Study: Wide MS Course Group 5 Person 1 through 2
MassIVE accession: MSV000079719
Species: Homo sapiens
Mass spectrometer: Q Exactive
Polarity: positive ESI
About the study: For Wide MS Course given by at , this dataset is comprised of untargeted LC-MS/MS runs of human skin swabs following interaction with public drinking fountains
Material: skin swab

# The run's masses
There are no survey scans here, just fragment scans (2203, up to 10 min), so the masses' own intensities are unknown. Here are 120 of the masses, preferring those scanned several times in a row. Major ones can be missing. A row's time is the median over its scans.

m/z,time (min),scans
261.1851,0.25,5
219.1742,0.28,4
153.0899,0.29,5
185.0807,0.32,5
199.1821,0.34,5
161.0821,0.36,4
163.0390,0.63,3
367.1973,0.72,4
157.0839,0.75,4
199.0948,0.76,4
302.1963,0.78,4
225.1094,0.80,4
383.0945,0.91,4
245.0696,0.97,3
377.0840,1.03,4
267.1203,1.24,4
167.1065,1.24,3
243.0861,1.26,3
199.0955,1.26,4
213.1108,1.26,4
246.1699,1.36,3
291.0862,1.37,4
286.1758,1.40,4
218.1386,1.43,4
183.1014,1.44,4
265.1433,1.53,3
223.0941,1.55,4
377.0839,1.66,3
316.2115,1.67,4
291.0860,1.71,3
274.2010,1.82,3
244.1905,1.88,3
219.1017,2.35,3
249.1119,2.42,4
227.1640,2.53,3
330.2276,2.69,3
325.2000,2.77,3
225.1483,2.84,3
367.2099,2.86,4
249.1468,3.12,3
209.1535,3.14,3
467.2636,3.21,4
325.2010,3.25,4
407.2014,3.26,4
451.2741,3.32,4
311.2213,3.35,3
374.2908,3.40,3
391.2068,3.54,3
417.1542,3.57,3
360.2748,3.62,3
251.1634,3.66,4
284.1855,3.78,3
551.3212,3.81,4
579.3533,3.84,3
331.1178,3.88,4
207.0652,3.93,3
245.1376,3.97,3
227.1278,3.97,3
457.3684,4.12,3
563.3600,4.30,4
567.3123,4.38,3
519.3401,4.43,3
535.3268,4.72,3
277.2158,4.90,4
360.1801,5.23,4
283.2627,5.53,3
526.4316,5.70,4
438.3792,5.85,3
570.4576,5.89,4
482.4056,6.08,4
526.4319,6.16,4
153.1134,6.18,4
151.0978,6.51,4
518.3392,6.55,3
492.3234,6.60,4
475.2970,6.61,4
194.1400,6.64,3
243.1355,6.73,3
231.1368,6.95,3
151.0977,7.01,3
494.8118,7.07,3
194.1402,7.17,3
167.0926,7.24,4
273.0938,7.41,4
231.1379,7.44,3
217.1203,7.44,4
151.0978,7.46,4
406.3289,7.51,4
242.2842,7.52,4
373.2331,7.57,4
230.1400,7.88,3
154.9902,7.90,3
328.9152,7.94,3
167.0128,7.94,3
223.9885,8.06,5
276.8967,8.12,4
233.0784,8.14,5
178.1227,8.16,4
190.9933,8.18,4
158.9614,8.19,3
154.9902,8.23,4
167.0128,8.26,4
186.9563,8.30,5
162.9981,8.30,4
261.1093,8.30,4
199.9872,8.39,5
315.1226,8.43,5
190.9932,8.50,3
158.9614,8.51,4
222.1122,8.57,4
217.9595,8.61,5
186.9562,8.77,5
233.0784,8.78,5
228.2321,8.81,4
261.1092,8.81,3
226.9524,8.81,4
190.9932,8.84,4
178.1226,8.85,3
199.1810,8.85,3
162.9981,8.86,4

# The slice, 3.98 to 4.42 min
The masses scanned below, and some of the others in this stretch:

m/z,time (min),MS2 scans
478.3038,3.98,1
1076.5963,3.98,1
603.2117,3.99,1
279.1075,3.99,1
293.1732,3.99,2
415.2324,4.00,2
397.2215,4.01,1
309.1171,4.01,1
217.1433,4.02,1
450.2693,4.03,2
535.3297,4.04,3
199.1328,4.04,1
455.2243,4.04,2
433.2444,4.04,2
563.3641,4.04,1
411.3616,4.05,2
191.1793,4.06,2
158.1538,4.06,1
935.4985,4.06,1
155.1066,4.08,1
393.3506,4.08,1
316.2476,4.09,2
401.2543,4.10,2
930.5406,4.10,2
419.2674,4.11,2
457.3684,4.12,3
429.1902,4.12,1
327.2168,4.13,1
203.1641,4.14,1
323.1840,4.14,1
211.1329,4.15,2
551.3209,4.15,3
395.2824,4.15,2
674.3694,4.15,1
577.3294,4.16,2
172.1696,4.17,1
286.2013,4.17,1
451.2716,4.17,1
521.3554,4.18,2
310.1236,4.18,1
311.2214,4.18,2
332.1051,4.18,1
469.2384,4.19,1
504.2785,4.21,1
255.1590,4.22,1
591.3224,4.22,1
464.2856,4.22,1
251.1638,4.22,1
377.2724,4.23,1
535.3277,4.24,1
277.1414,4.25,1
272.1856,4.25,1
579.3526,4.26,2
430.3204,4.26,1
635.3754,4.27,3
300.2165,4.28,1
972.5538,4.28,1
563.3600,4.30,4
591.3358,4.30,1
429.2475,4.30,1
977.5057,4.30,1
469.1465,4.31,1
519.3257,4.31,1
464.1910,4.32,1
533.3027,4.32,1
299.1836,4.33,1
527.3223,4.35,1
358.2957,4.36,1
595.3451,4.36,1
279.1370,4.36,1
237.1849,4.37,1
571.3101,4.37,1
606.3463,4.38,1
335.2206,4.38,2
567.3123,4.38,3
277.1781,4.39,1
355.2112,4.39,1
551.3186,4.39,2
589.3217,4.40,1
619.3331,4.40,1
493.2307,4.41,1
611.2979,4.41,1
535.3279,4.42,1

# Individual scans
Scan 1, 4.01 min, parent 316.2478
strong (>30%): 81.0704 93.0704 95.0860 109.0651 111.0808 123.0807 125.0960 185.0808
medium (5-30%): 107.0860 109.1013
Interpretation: Likely formula C17H30O4 ([M+NH4]+, ion C17H34NO4+).
Peaks:
  111.0808 C7H11O+
  109.1013 C8H13+
  109.0651 C7H9O+
  107.0860 C8H11+
  95.0860 C7H11+
  93.0704 C7H9+
  81.0704 C6H9+

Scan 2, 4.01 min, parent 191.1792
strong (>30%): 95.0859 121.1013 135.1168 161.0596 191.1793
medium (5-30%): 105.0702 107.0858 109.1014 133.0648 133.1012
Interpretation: The ion is C14H23+.
Peaks:
  191.1793 C14H23+ (precursor)
  135.1168 C10H15+ (C4H8 lost)
  109.1014 C8H13+ (C6H10 lost)
  107.0858 C8H11+ (C6H12 lost)
  105.0702 C8H9+ (C6H14 lost)
  95.0859 C7H11+ (C7H12 lost)

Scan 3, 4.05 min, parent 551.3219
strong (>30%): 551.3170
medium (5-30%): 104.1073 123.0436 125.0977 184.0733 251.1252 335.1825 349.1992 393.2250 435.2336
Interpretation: By mass alone: 104.1073 C5H14NO+. Commonly read as 104.1073 (choline), though other structures fit. Formula: undetermined. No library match.

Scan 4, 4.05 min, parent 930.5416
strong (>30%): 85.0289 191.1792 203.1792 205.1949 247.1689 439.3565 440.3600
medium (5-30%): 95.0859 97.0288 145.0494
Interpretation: [M+NH4]+ of C47H76O17; a weak lead is Nudicaucin B, CC1(C)CCC2(C(=O)OC3OC(CO)C(O)C(O)C3O)CCC3(C)C(=CCC4C5(C)CCC(OC6OCC(O)C(OC7OC(CO)C(O)C(O)C7O)C6O)C(C)(C)C5CCC43C)C2C1 or something close to it.
Peaks:
  439.3565 C30H47O2+
  247.1689 C16H23O2+
  205.1949 C15H25+
  203.1792 C15H23+
  191.1792 C14H23+
  145.0494 C6H9O4+
  97.0288 C5H5O2+
  95.0859 C7H11+
  85.0289 C4H5O2+

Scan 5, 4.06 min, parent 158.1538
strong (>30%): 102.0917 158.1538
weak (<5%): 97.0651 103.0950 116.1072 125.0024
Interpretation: Likely formula C9H19NO ([M+H]+, ion C9H20NO+).
Chance of each structure for C9H19NO [M+H]+:
  N-(2-methylpropyl)pentanamide, CCCCC(=O)NCC(C)C (6%)
  N,N-dibutylformamide, CCCCN(C=O)CCCC (3%)
  3-methyl-N-(2-methylpropyl)butanamide, CC(C)CNC(=O)CC(C)C (3%)
  other (88%)
Peaks:
  158.1538 C9H20NO+ (precursor)
  102.0917 C5H12NO+ (C4H8 lost)

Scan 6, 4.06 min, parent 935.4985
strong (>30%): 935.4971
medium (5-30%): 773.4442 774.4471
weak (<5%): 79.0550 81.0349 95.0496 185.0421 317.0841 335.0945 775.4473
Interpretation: Comes out with scan 4, and the two masses fit one molecule, C47H76O17, as [M+NH4]+ there and [M+Na]+ here. The ion is then C47H76NaO17+.
Peaks:
  935.4971 C47H76NaO17+ (precursor)
  773.4442 C41H66NaO12+
  335.0945 C11H20NaO10+
  317.0841 C11H18NaO9+
  185.0421 C6H10NaO5+
  95.0496 C6H7O+
  79.0550 C6H7+

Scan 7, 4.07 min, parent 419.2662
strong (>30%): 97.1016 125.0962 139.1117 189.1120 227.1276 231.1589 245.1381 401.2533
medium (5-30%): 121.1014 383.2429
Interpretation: By mass alone: 139.1117 C9H15O+, 97.1016 C7H13+. Ranked ion formulas (unconfirmed): C22H35N4O4+, score 0.15. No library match.

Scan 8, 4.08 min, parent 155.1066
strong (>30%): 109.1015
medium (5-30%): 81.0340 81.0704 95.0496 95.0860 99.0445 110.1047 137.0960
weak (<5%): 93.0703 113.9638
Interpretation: The ion is C9H15O2+.
Peaks:
  137.0960 C9H13O+ (H2O lost)
  109.1015 C8H13+ (CH2O2 lost)
  99.0445 C5H7O2+ (C4H8 lost)
  95.0860 C7H11+ (C2H4O2 lost)
  95.0496 C6H7O+ (C3H8O lost)
  93.0703 C7H9+ (C2H6O2 lost)
  81.0704 C6H9+ (C3H6O2 lost)
  81.0340 C5H5O+ (C4H10O lost)

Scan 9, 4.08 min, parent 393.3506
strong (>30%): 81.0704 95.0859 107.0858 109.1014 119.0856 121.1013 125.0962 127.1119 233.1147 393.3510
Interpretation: Ion formula probably C29H45+. This ion alone may not settle the call.
Peaks:
  393.3510 C29H45+ (precursor)
  119.0856 C9H11+
  109.1014 C8H13+
  107.0858 C8H11+
  95.0859 C7H11+
  81.0704 C6H9+

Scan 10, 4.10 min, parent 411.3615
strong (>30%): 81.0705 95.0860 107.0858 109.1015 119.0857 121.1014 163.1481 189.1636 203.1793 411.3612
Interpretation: The ion is C29H47O+.
Peaks:
  411.3612 C29H47O+ (precursor)
  203.1793 C15H23+
  189.1636 C14H21+
  163.1481 C12H19+
  119.0857 C9H11+
  109.1015 C8H13+
  107.0858 C8H11+
  95.0860 C7H11+
  81.0705 C6H9+

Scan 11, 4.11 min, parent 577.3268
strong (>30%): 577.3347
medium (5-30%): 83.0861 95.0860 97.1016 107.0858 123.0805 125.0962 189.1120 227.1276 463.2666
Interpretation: By mass alone: 107.0858 C8H11+, 97.1016 C7H13+, 95.0860 C7H11+, 83.0861 C6H11+. Formula: undetermined. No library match.

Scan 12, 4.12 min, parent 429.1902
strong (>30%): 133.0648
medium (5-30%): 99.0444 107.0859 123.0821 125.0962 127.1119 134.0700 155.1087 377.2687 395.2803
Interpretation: By mass alone: 127.1119 C8H15O+, 107.0859 C8H11+, 99.0444 C5H7O2+. Formula: undetermined. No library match.

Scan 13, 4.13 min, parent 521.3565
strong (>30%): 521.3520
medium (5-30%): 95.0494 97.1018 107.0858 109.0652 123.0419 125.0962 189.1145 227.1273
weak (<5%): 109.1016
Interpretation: By mass alone: 109.1016 C8H13+, 109.0652 C7H9O+, 107.0858 C8H11+, 97.1018 C7H13+, 95.0494 C6H7O+. Formula: undetermined. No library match.

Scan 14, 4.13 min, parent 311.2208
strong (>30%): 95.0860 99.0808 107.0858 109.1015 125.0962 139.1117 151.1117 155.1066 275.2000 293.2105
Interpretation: Ion formula probably C18H31O4+.
Peaks:
  293.2105 C18H29O3+ (H2O lost)
  275.2000 C18H27O2+ (2 H2O lost)
  155.1066 C9H15O2+
  151.1117 C10H15O+
  139.1117 C9H15O+
  109.1015 C8H13+
  107.0858 C8H11+
  99.0808 C6H11O+
  95.0860 C7H11+

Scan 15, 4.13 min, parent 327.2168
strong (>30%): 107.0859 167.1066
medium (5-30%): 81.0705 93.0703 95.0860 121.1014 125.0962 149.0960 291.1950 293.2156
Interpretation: The ion is C18H31O5+.
Peaks:
  291.1950 C18H27O3+ (2 H2O lost)
  167.1066 C10H15O2+
  149.0960 C10H13O+
  107.0859 C8H11+
  95.0860 C7H11+
  93.0703 C7H9+
  81.0705 C6H9+

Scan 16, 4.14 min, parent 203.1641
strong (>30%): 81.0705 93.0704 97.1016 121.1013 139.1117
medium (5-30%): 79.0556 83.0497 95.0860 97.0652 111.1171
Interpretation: Likely formula C11H22O3 ([M+H]+, ion C11H23O3+).
Chance of each structure for C11H22O3 [M+H]+:
  8-ethoxycarbonyloctanol, CCOC(=O)CCCCCCCCO (24%)
  other (76%)
Peaks:
  139.1117 C9H15O+
  111.1171 C8H15+ (C3H8O3 lost)
  97.1016 C7H13+
  97.0652 C6H9O+
  95.0860 C7H11+
  93.0704 C7H9+
  83.0497 C5H7O+
  81.0705 C6H9+

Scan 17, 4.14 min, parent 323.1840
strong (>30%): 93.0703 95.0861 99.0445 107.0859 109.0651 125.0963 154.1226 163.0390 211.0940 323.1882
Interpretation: By mass alone: 154.1226 C9H16NO+, 109.0651 C7H9O+, 107.0859 C8H11+, 99.0445 C5H7O2+, 95.0861 C7H11+, 93.0703 C7H9+. Formula: undetermined. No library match.

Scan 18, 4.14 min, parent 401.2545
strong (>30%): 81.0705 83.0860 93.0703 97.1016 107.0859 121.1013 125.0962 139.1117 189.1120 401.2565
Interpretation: Ranked ion formulas (unconfirmed): C21H37O7+, score 0.63. If right, neutral C21H36O7, [M+H]+. Under C21H37O7+: fragments: 189.1120 C9H17O4+, 139.1117 C9H15O+, 107.0859 C8H11+, 97.1016 C7H13+, 93.0703 C7H9+, 83.0860 C6H11+, 81.0705 C6H9+. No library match.

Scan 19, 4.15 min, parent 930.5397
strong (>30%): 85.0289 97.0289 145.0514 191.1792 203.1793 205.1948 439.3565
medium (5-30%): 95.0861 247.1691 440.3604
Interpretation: The ion is C47H80NO17+. Class: Prenol lipids.
Peaks:
  439.3565 C30H47O2+
  247.1691 C16H23O2+
  205.1948 C15H25+
  203.1793 C15H23+
  191.1792 C14H23+
  97.0289 C5H5O2+
  95.0861 C7H11+
  85.0289 C4H5O2+

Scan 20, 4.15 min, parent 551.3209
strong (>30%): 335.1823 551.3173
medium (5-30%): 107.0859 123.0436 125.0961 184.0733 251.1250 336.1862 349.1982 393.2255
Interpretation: By mass alone: 107.0859 C8H11+. Formula: undetermined. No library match.

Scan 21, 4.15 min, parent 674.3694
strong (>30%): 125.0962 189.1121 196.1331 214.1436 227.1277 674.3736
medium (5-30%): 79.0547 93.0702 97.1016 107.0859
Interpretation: By mass alone: 107.0859 C8H11+, 97.1016 C7H13+, 93.0702 C7H9+, 79.0547 C6H7+. Ranked ion formulas (unconfirmed): C40H52NO8+, score 0.36. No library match.

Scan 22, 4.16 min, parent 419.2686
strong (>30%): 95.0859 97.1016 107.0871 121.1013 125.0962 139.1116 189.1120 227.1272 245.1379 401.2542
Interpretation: By mass alone: 139.1116 C9H15O+, 97.1016 C7H13+, 95.0859 C7H11+. Formula: undetermined. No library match.

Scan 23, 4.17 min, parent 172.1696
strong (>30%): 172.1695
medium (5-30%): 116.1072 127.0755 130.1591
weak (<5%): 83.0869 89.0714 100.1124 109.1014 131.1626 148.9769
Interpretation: Likely formula C10H21NO ([M+H]+, ion C10H22NO+).
Peaks:
  172.1695 C10H22NO+ (precursor)
  130.1591 C8H20N+ (C2H2O lost)
  116.1072 C6H14NO+ (C4H8 lost)
  109.1014 C8H13+
  100.1124 C6H14N+ (C4H8O lost)

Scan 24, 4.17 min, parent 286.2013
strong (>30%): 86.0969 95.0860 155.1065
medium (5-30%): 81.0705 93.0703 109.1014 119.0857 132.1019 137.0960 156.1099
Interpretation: The ion is C15H28NO4+.
Peaks:
  155.1065 C9H15O2+
  137.0960 C9H13O+
  132.1019 C6H14NO2+
  119.0857 C9H11+
  109.1014 C8H13+
  95.0860 C7H11+
  93.0703 C7H9+
  86.0969 C5H12N+
  81.0705 C6H9+

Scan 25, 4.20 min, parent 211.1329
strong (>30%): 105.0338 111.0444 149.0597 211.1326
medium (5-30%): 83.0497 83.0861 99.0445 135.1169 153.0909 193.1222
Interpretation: The ion is C12H19O3+.
Peaks:
  211.1326 C12H19O3+ (precursor)
  193.1222 C12H17O2+ (H2O lost)
  153.0909 C9H13O2+ (C3H6O lost)
  149.0597 C9H9O2+
  135.1169 C10H15+ (C2H4O3 lost)
  111.0444 C6H7O2+
  105.0338 C7H5O+
  99.0445 C5H7O2+
  83.0861 C6H11+
  83.0497 C5H7O+

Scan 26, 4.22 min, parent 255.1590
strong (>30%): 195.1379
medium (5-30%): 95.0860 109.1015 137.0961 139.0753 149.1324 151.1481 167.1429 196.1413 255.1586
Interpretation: The ion is C14H23O4+.
Peaks:
  255.1586 C14H23O4+ (precursor)
  195.1379 C12H19O2+ (C2H4O2 lost)
  167.1429 C11H19O+ (C3H4O3 lost)
  151.1481 C11H19+
  149.1324 C11H17+
  139.0753 C8H11O2+
  137.0961 C9H13O+
  109.1015 C8H13+
  95.0860 C7H11+

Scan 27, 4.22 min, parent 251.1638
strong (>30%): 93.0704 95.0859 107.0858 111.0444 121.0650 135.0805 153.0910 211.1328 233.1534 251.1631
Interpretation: Likely formula C15H22O3 ([M+H]+, ion C15H23O3+).
Peaks:
  251.1631 C15H23O3+ (precursor)
  233.1534 C15H21O2+ (H2O lost)
  211.1328 C12H19O3+ (C3H4 lost)
  153.0910 C9H13O2+ (C6H10O lost)
  121.0650 C8H9O+
  111.0444 C6H7O2+
  107.0858 C8H11+
  95.0859 C7H11+
  93.0704 C7H9+

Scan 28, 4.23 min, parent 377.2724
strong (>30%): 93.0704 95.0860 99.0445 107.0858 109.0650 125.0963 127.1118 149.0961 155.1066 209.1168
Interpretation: Ranked ion formulas (unconfirmed): C20H41O4S+, score 0.79. If right, neutral C20H40O4S, [M+H]+. Under C20H41O4S+: fragment formulas: 155.1066 C9H15O2+, 149.0961 C10H13O+, 127.1118 C8H15O+, 109.0650 C7H9O+, 107.0858 C8H11+, 99.0445 C5H7O2+, 95.0860 C7H11+, 93.0704 C7H9+. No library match.

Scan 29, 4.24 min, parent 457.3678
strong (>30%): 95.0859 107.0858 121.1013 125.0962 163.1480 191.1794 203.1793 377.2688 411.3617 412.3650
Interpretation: Likely formula C30H48O3 ([M+H]+, ion C30H49O3+).
Peaks:
  411.3617 C29H47O+ (CH2O2 lost)
  203.1793 C15H23+
  191.1794 C14H23+
  163.1480 C12H19+
  107.0858 C8H11+
  95.0859 C7H11+

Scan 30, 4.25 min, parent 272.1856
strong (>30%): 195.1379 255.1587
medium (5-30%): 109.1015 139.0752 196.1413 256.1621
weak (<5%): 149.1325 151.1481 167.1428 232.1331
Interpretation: The ion is C14H26NO4+.
Peaks:
  255.1587 C14H23O4+ (NH3 lost)
  195.1379 C12H19O2+ (C2H7NO2 lost)
  151.1481 C11H19+
  149.1325 C11H17+
  139.0752 C8H11O2+
  109.1015 C8H13+

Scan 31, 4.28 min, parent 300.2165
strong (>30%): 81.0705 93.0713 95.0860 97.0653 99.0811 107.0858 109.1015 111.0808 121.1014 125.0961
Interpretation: Ion formula probably C16H30NO4+. This spectrum alone may not be enough to confirm it.

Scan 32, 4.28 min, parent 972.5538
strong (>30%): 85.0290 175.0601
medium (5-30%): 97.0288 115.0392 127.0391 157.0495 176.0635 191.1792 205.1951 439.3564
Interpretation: [M+NH4]+ of C49H78O18; a weak lead is CC(=O)OC1C(OC2CCC3(C)C(CCC4(C)C3CC=C3C5CC(C)(C)CCC5(C(=O)OC5OC(CO)C(O)C(O)C5O)CCC34C)C2(C)C)OCC(O)C1OC1OC(CO)C(O)C(O)C1O or something close to it.
Chance of each structure for C49H78O18 [M+NH4]+:
  CC(=O)OC1C(OC2CCC3(C)C(CCC4(C)C3CC=C3C5CC(C)(C)CCC5(C(=O)OC5OC(CO)C(O)C(O)C5O)CCC34C)C2(C)C)OCC(O)C1OC1OC(CO)C(O)C(O)C1O (19%)
  other (81%)
Peaks:
  439.3564 C30H47O2+
  205.1951 C15H25+
  191.1792 C14H23+
  175.0601 C7H11O5+
  157.0495 C7H9O4+
  127.0391 C6H7O3+
  115.0392 C5H7O3+
  97.0288 C5H5O2+
  85.0290 C4H5O2+

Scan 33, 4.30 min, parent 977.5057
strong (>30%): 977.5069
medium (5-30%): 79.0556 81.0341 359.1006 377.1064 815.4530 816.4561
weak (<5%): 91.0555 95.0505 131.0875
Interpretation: Appears at about the same time as scan 32, and together they fit one molecule, C49H78O18, as [M+NH4]+ there and [M+Na]+ here. The ion is then C49H78NaO18+.

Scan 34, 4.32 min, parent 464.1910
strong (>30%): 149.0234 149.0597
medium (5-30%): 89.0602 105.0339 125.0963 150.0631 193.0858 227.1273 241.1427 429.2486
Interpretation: Likely formula C23H26O9 ([M+NH4]+, ion C23H30NO9+).
Peaks:
  241.1427 C13H21O4+
  227.1273 C12H19O4+
  193.0858 C11H13O3+
  149.0597 C9H9O2+
  149.0234 C8H5O3+
  105.0339 C7H5O+
  89.0602 C4H9O2+

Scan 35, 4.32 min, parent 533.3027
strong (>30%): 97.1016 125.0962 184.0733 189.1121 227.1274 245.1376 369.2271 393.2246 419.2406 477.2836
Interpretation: By mass alone: 97.1016 C7H13+. Formula: undetermined. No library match.

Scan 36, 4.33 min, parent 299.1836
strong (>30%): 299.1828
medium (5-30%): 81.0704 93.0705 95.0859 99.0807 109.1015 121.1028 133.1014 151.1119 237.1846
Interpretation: By mass alone: 151.1119 C10H15O+, 109.1015 C8H13+, 99.0807 C6H11O+, 95.0859 C7H11+, 93.0705 C7H9+, 81.0704 C6H9+. Formula: undetermined. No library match. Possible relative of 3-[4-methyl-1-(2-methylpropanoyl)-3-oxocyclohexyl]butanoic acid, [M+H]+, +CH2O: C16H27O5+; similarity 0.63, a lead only.

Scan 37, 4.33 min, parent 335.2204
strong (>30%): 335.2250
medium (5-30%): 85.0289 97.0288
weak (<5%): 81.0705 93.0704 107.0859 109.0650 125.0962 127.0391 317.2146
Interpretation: By mass alone: 127.0391 C6H7O3+, 109.0650 C7H9O+, 107.0859 C8H11+, 97.0288 C5H5O2+, 93.0704 C7H9+, 85.0289 C4H5O2+, 81.0705 C6H9+. Ranked ion formulas (unconfirmed): C20H31O4+, score 0.25. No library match. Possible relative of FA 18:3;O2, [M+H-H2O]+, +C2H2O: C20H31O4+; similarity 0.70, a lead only.

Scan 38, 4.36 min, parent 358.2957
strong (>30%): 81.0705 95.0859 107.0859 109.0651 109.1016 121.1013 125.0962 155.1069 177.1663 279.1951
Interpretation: Ion formula probably C20H40NO4+. This spectrum alone may not be enough to confirm it.
Peaks:
  155.1069 C9H15O2+
  109.1016 C8H13+
  109.0651 C7H9O+
  107.0859 C8H11+
  95.0859 C7H11+
  81.0705 C6H9+

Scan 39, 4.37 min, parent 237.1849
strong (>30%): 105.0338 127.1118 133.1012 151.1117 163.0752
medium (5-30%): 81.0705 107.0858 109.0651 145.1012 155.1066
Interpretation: The ion is C15H25O2+.
Peaks:
  155.1066 C9H15O2+ (C6H10 lost)
  151.1117 C10H15O+ (C5H10O lost)
  127.1118 C8H15O+
  109.0651 C7H9O+
  107.0858 C8H11+
  105.0338 C7H5O+
  81.0705 C6H9+

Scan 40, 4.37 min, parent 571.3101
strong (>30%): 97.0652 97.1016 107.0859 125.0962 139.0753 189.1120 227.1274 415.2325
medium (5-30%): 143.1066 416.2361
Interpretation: Ranked ion formulas (unconfirmed): C29H47O11+, score 0.66. Under C29H47O11+: assigned product ions: 415.2325 C21H35O8+, 227.1274 C12H19O4+, 189.1120 C9H17O4+, 143.1066 C8H15O2+, 139.0753 C8H11O2+, 107.0859 C8H11+, 97.1016 C7H13+, 97.0652 C6H9O+. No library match.

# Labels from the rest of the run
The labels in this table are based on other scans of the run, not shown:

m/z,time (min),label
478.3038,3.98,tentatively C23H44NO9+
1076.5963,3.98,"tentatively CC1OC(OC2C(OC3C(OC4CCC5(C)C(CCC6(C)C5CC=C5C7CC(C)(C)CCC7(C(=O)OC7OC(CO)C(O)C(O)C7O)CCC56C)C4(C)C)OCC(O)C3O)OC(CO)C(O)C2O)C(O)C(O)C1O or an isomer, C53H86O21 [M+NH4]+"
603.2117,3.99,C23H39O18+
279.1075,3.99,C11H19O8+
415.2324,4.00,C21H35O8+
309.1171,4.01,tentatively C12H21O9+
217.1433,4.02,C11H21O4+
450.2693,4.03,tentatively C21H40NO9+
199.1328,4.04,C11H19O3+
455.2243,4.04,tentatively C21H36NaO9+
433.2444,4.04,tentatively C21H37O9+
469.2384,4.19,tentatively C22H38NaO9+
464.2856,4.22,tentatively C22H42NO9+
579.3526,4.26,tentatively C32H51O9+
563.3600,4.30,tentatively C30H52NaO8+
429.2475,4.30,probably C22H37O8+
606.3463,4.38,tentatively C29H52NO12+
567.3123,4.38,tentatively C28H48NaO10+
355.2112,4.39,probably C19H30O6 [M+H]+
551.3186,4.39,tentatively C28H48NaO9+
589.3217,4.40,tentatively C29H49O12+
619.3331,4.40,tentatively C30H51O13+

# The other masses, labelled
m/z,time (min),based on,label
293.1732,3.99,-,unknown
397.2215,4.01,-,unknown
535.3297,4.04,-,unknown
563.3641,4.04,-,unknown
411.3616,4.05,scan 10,C29H47O+
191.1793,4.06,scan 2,C14H23+
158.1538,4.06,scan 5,probably C9H19NO [M+H]+
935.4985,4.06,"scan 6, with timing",probably [M+Na]+ of the molecule that gives 930.5406 (tentatively Nudicaucin B or an isomer)
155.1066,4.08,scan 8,C9H15O2+
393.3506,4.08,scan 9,tentatively C29H45+
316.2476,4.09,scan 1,probably C17H30O4 [M+NH4]+
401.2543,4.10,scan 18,unknown
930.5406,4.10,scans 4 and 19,"tentatively Nudicaucin B or an isomer, C47H76O17 [M+NH4]+"
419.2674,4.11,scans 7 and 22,unknown
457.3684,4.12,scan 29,probably C30H48O3 [M+H]+
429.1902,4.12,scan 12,unknown
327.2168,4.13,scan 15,C18H31O5+
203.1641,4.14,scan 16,probably C11H22O3 [M+H]+
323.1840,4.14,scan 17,unknown
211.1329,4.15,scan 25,C12H19O3+
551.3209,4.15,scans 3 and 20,unknown
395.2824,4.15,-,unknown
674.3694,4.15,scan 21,unknown
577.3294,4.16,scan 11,unknown
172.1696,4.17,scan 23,probably C10H21NO [M+H]+
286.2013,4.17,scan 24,C15H28NO4+
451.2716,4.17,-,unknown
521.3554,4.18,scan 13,unknown
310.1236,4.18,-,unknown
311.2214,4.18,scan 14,tentatively C18H31O4+
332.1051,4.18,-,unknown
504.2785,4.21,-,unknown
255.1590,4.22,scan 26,C14H23O4+
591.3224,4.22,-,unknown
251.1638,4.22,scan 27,probably C15H22O3 [M+H]+
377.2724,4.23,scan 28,unknown
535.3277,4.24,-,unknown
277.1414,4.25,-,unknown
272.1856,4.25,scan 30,C14H26NO4+
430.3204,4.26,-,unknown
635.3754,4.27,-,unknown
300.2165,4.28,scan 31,tentatively C16H30NO4+
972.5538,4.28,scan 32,"tentatively CC(=O)OC1C(OC2CCC3(C)C(CCC4(C)C3CC=C3C5CC(C)(C)CCC5(C(=O)OC5OC(CO)C(O)C(O)C5O)CCC34C)C2(C)C)OCC(O)C1OC1OC(CO)C(O)C(O)C1O or an isomer, C49H78O18 [M+NH4]+"
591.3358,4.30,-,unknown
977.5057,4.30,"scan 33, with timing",probably [M+Na]+ of the molecule that gives 972.5538 (C49H78O18)
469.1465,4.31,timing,probably [M+Na]+ of the molecule that gives 464.1910 (C23H26O9)
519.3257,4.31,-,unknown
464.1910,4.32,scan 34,probably C23H26O9 [M+NH4]+
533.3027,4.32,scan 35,unknown
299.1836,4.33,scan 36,unknown
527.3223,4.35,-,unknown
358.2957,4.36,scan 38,tentatively C20H40NO4+
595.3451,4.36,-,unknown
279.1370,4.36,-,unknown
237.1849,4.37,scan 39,C15H25O2+
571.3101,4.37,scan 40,unknown
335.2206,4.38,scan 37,unknown
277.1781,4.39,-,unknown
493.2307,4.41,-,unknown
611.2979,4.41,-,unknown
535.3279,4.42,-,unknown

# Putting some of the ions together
- At 4.10 min, 2 masses probably come from one molecule, tentatively Nudicaucin B or an isomer (C47H76O17): 930.5406 [M+NH4]+ and 935.4985 [M+Na]+.
- At 4.28 min, 2 masses probably come from one molecule, tentatively CC(=O)OC1C(OC2CCC3(C)C(CCC4(C)C3CC=C3C5CC(C)(C)CCC5(C(=O)OC5OC(CO)C(O)C(O)C5O)CCC34C)C2(C)C)OCC(O)C1OC1OC(CO)C(O)C(O)C1O or an isomer (C49H78O18): 972.5538 [M+NH4]+ and 977.5057 [M+Na]+.
- At 4.32 min, 2 masses probably come from one molecule, C23H26O9: 464.1910 [M+NH4]+ and 469.1465 [M+Na]+.